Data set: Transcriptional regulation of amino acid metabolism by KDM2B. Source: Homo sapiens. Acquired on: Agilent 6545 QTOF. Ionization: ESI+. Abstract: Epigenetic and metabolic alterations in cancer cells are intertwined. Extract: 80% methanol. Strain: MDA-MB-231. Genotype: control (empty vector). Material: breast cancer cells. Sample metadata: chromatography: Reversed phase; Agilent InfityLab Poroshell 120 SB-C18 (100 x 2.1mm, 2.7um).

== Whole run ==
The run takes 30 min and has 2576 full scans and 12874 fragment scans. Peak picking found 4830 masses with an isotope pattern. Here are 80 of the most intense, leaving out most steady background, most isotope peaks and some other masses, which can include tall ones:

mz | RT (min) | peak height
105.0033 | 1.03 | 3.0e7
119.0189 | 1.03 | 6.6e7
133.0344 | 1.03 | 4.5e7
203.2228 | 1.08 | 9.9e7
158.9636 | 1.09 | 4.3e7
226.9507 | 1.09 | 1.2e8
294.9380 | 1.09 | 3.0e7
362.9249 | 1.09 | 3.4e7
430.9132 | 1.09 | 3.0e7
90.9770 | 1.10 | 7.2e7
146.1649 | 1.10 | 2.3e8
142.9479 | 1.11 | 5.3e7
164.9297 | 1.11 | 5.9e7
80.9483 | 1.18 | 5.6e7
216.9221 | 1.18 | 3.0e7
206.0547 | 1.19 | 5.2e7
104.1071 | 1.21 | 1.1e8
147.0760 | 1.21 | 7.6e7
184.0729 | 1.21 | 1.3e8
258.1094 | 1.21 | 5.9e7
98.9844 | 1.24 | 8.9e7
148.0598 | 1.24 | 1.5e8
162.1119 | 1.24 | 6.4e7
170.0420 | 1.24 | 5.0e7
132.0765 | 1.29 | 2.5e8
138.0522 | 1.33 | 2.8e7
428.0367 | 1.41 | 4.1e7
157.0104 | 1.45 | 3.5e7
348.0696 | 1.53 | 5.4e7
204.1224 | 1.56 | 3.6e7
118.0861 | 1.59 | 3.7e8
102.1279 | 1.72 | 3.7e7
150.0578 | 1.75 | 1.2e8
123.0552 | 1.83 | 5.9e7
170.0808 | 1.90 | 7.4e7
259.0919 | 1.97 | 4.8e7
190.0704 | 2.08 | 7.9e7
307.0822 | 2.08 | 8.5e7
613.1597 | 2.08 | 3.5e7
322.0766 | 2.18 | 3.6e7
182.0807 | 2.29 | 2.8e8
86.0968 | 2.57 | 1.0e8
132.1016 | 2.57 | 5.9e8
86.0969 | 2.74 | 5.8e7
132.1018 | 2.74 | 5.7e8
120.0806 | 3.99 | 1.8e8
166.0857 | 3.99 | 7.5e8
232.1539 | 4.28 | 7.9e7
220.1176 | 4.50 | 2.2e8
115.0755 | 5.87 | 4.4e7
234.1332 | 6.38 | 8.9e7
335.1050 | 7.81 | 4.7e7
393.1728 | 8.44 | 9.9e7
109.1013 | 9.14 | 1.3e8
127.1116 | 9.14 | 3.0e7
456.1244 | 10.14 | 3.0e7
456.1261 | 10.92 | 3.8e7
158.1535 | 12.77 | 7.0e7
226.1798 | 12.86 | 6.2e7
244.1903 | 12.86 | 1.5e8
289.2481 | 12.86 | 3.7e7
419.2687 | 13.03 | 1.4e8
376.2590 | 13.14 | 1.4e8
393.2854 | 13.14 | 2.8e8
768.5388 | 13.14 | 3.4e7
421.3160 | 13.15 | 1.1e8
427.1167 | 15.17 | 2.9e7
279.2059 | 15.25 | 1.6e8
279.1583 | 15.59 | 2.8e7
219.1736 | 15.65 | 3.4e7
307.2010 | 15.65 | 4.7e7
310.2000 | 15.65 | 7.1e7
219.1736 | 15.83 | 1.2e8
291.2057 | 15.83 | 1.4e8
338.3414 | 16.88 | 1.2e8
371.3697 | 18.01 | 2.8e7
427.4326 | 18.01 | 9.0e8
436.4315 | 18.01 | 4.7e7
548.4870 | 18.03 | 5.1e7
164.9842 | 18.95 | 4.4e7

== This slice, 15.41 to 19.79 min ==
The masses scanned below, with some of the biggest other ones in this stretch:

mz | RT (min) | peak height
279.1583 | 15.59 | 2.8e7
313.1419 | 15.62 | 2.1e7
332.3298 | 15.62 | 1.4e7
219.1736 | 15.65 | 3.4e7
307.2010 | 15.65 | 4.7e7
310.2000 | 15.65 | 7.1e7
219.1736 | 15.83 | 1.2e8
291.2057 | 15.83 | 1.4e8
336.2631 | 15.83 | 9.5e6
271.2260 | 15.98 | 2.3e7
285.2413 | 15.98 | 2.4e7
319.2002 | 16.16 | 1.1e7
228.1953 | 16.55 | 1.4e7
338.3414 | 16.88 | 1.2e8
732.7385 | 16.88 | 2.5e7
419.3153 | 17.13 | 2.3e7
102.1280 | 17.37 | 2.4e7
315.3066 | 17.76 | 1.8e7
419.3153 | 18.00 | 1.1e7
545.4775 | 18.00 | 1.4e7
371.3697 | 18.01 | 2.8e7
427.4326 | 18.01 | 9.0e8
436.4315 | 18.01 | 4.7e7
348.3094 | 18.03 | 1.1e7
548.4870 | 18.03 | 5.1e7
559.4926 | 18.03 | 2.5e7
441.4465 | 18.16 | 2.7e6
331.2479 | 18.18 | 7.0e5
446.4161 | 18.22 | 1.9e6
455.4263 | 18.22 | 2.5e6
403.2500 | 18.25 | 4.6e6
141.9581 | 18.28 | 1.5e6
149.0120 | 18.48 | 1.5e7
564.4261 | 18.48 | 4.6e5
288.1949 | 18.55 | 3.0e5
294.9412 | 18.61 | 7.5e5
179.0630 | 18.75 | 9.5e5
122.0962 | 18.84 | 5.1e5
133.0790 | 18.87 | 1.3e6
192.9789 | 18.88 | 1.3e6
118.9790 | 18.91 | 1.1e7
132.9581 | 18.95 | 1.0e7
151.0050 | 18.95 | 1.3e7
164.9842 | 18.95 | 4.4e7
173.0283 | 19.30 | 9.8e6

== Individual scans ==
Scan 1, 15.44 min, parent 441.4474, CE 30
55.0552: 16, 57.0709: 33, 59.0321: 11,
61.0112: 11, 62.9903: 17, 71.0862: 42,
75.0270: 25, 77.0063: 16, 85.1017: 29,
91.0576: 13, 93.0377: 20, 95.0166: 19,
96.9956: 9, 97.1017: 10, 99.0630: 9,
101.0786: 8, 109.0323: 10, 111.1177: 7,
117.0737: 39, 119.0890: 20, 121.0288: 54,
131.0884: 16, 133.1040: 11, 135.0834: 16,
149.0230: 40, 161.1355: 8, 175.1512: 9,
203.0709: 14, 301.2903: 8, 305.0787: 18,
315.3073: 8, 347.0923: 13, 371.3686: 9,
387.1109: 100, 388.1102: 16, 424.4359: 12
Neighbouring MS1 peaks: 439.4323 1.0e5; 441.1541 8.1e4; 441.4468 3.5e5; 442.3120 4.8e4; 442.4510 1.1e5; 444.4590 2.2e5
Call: Small ions: 111.1177 C8H15+, 97.1017 C7H13+, 85.1017 C6H13+, 71.0862 C5H11+.

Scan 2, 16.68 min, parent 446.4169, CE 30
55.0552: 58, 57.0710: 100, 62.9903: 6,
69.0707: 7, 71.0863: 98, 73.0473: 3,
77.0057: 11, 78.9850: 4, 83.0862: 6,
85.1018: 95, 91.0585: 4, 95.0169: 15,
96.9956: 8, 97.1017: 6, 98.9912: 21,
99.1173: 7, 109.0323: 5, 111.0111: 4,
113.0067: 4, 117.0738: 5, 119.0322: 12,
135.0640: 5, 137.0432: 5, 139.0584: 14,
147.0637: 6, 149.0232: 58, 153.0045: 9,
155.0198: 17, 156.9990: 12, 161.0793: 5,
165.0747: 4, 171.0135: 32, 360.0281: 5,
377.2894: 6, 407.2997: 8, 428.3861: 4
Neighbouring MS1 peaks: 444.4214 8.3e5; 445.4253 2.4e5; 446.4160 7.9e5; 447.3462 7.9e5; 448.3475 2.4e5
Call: Small ions: 99.1173 C7H15+, 97.1017 C7H13+, 85.1018 C6H13+, 83.0862 C6H11+.

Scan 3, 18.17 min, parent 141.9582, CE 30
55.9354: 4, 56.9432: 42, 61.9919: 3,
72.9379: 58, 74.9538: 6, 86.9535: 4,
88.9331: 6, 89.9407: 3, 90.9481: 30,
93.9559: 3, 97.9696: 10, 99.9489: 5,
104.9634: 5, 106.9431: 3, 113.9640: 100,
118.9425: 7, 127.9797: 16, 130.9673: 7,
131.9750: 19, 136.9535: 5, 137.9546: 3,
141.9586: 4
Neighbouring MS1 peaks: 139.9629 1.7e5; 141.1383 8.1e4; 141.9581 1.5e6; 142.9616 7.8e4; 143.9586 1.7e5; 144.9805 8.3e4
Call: Reads as inorganic or metal-containing ion.

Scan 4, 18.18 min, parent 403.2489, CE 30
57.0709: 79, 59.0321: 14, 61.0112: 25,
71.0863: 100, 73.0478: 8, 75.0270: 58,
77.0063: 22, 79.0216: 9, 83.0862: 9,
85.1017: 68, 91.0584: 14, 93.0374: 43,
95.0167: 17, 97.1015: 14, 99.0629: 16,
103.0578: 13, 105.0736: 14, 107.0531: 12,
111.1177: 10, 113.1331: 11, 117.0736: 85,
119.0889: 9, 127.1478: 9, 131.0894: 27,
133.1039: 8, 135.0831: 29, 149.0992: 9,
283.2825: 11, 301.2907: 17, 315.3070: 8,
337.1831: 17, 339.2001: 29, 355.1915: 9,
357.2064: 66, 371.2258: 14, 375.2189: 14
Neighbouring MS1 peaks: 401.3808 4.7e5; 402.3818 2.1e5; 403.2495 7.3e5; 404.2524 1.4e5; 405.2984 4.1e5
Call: Precursor loses C2H4 to 375.2189, CH4O to 371.2258. Small ions: 113.1331 C8H17+, 111.1177 C8H15+, 97.1015 C7H13+, 85.1017 C6H13+, 83.0862 C6H11+, 71.0863 C5H11+.

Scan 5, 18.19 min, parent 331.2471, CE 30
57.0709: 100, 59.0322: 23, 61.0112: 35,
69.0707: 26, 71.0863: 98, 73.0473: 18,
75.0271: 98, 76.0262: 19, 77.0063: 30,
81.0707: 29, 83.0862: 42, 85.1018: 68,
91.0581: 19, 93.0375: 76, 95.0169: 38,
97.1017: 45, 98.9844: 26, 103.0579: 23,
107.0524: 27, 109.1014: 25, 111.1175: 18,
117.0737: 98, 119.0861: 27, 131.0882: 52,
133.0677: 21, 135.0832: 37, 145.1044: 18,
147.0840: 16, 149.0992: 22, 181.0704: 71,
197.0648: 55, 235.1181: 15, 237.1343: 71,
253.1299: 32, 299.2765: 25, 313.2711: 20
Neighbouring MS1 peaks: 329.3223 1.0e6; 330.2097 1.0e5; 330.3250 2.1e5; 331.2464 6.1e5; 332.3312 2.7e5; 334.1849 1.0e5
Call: Ion formula probably C18H35O5+. The call may need more than this one scan. Much of the strong signal is not assigned to this ion.

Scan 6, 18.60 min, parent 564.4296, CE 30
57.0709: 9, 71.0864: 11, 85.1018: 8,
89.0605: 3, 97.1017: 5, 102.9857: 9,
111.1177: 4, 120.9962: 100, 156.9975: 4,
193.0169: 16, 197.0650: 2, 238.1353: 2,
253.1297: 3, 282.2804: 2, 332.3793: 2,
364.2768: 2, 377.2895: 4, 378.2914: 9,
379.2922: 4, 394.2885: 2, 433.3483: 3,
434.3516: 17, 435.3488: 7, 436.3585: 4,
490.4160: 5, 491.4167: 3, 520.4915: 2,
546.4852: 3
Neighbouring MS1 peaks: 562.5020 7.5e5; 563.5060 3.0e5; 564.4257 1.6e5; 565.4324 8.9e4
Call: Ion C30H62NO6S+, likely [M+NH4]+ of C30H58O6S; structure open.
Peak assignments:
- 435.3488 = C27H47O4+
- 193.0169 = C6H9O5S+
- 120.9962 = C3H5O3S+
- 102.9857 = C3H3O2S+
- 97.1017 = C7H13+
- 85.1018 = C6H13+
- 71.0864 = C5H11+
- 57.0709 = C4H9+
Candidates for C30H58O6S [M+NH4]+, with the chance of each:
- 0.08 Propanoic acid, 3,3'-sulfonylbis-, didodecyl ester, CCCCCCCCCCCCOC(=O)CCS(=O)(=O)CCC(=O)OCCCCCCCCCCCC
- 0.03 CCCCCCCCCCC(C)OC(=O)CCS(=O)(=O)CCC(=O)OC(C)CCCCCCCCCC (in silico)
- 0.89 something else

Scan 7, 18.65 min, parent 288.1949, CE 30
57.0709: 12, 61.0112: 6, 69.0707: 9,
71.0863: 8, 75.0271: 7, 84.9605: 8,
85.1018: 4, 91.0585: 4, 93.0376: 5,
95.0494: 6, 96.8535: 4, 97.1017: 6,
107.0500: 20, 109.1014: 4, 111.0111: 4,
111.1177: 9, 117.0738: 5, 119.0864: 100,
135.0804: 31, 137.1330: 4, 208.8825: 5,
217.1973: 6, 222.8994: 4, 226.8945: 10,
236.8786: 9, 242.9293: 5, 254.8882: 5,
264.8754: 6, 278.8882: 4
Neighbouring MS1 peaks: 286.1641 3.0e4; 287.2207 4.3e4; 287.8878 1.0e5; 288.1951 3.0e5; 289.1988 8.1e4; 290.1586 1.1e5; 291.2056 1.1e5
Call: Ion C18H26NO2+, likely [M+NH4]+ of C18H22O2; structure open.
Peak assignments:
- 137.1330 = C10H17+
- 135.0804 = C9H11O+
- 119.0864 = C9H11+
- 111.1177 = C8H15+
- 109.1014 = C8H13+
- 107.0500 = C7H7O+
- 97.1017 = C7H13+
- 95.0494 = C6H7O+
- 71.0863 = C5H11+
- 69.0707 = C5H9+
- 57.0709 = C4H9+
Candidates for C18H22O2 [M+NH4]+, with the chance of each:
- 0.10 Dicumyl peroxide, CC(C)(OOC(C)(C)c1ccccc1)c1ccccc1
- 0.90 something else

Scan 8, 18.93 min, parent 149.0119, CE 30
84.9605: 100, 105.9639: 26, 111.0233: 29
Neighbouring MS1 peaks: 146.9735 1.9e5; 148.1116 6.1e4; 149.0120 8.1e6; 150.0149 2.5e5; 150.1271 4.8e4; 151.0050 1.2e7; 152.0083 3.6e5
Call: Reads as inorganic or metal-containing ion. A better scan would help confirm this.

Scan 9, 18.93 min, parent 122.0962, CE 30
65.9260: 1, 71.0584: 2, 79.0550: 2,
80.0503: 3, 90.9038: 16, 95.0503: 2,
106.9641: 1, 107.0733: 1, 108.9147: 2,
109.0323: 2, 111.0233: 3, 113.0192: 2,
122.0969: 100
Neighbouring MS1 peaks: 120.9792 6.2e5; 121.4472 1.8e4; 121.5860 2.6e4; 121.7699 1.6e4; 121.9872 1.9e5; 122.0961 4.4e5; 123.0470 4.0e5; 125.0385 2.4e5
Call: Ion C8H12N+, likely [M+H]+ of C8H11N; structure open.

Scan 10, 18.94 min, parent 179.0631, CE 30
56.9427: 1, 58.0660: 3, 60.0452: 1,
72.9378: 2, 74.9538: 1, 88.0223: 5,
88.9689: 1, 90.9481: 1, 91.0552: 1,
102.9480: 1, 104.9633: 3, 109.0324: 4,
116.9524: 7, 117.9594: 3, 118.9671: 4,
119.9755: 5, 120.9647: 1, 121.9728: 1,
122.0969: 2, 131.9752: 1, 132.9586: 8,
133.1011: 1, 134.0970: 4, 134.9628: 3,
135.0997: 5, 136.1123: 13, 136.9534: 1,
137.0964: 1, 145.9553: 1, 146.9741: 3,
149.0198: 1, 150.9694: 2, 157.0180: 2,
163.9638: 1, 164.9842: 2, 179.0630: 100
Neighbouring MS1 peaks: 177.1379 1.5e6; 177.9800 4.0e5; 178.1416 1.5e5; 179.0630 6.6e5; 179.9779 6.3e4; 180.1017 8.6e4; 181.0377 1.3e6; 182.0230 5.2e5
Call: Unassigned.

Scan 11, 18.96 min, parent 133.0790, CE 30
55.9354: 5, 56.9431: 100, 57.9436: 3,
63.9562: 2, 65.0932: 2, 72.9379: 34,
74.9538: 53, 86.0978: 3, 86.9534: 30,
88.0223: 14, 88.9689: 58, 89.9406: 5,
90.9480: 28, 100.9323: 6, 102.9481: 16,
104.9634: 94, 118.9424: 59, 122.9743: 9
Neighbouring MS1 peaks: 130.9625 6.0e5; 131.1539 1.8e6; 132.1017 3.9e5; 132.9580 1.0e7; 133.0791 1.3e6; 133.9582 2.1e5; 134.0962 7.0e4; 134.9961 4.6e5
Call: Reads as inorganic or metal-containing ion. The spectrum may be mixed.

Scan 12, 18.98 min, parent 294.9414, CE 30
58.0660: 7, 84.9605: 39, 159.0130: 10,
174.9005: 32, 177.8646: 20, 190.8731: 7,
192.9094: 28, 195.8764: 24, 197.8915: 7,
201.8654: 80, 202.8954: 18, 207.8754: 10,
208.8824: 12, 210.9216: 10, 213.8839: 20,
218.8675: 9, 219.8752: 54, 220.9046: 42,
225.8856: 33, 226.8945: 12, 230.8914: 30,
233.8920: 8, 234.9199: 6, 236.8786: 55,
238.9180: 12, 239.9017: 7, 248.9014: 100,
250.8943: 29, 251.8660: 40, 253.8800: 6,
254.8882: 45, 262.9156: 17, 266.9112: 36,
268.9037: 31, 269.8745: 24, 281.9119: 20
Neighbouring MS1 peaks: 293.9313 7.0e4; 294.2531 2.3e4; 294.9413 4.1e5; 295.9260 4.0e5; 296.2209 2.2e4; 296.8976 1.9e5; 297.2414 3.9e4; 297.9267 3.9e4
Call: Reads as salt cluster ion.

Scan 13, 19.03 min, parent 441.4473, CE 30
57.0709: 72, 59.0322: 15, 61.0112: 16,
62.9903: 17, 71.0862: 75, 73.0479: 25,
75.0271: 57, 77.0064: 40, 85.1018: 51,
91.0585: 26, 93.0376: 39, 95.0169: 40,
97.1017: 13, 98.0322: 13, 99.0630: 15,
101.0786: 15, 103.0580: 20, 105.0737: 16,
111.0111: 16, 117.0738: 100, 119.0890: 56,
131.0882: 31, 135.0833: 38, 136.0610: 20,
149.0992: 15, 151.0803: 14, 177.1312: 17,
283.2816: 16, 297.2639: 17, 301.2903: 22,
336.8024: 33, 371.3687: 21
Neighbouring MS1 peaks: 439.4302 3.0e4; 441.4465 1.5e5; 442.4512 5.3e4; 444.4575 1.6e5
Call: Small ions: 97.1017 C7H13+, 85.1018 C6H13+, 71.0862 C5H11+.

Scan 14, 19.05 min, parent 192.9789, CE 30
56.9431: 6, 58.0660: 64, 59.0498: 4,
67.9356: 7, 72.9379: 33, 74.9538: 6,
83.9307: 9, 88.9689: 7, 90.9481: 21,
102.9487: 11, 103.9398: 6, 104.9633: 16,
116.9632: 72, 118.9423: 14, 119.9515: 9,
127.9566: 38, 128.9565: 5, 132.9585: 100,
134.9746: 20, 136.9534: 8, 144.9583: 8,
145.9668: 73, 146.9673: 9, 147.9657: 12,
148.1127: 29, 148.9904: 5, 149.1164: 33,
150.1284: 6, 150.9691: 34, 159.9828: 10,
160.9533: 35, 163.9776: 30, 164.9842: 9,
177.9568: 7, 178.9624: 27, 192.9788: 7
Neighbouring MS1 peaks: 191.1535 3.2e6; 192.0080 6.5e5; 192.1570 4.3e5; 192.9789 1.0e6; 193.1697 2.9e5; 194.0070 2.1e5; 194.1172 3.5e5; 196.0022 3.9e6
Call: Reads as inorganic or metal-containing ion.

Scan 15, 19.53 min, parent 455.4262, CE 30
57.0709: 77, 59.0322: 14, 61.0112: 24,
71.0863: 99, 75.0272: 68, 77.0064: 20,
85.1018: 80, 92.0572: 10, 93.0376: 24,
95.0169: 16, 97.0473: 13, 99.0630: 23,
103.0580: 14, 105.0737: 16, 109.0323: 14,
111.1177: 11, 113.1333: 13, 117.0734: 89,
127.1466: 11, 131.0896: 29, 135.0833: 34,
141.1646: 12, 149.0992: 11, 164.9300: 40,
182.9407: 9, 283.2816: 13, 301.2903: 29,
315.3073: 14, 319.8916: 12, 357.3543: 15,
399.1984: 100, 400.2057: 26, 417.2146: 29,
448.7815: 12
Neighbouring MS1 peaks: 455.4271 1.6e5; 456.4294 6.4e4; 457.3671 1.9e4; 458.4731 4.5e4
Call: Small ions: 141.1646 C10H21+, 113.1333 C8H17+, 111.1177 C8H15+, 85.1018 C6H13+.

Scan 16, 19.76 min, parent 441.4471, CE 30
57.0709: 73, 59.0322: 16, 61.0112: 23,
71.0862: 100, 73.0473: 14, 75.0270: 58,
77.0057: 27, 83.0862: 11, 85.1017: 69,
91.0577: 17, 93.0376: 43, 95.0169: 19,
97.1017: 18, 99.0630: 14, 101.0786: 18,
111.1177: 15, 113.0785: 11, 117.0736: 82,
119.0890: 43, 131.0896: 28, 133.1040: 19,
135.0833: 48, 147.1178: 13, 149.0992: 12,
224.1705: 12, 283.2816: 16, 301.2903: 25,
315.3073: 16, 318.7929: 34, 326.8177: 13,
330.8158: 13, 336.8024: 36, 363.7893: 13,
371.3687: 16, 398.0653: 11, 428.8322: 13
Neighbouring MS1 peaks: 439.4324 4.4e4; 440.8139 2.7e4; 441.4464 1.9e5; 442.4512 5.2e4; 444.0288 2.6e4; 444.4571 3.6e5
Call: Small ions: 147.1178 C11H15+, 111.1177 C8H15+, 97.1017 C7H13+, 85.1017 C6H13+, 83.0862 C6H11+, 71.0862 C5H11+.

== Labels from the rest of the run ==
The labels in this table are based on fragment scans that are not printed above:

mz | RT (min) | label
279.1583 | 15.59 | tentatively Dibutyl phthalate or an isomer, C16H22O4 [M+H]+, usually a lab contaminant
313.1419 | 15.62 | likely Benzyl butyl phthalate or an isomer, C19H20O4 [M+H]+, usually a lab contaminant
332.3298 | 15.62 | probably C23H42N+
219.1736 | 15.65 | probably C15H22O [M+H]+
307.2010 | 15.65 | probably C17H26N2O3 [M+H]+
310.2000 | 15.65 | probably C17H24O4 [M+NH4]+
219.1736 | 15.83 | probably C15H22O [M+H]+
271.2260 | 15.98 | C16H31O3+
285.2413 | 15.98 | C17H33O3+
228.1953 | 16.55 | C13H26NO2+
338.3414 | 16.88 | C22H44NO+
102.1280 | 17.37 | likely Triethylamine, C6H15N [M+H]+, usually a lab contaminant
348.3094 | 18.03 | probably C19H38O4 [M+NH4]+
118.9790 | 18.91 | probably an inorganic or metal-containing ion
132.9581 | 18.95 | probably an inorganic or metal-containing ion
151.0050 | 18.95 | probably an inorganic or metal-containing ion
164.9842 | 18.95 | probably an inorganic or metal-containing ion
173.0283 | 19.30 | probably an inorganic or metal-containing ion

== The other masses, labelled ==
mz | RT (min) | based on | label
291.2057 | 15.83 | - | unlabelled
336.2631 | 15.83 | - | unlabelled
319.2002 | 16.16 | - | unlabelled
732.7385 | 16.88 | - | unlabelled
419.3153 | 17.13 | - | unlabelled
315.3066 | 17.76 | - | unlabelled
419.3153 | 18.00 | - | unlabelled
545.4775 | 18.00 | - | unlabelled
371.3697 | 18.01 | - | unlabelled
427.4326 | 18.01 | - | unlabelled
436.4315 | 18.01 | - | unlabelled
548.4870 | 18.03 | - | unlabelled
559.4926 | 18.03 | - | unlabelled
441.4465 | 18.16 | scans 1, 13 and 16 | unlabelled
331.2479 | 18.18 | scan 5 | tentatively C18H35O5+ (the spectrum may be mixed)
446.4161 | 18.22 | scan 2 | unlabelled
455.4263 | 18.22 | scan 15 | unlabelled
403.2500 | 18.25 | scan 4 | unlabelled
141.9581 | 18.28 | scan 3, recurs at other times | probably an inorganic or metal-containing ion (perhaps background, or a peak's tail)
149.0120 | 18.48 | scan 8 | probably an inorganic or metal-containing ion
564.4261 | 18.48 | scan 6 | probably C30H58O6S [M+NH4]+
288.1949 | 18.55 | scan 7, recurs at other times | probably C18H22O2 [M+NH4]+ (perhaps background, or a peak's tail)
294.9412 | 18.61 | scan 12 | probably a salt cluster ion
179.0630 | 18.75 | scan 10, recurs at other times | unlabelled (perhaps background, or a peak's tail)
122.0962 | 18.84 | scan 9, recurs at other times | probably C8H11N [M+H]+ (perhaps background, or a peak's tail)
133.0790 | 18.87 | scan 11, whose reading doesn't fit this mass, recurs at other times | unlabelled (perhaps background, or a peak's tail)
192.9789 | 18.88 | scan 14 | probably an inorganic or metal-containing ion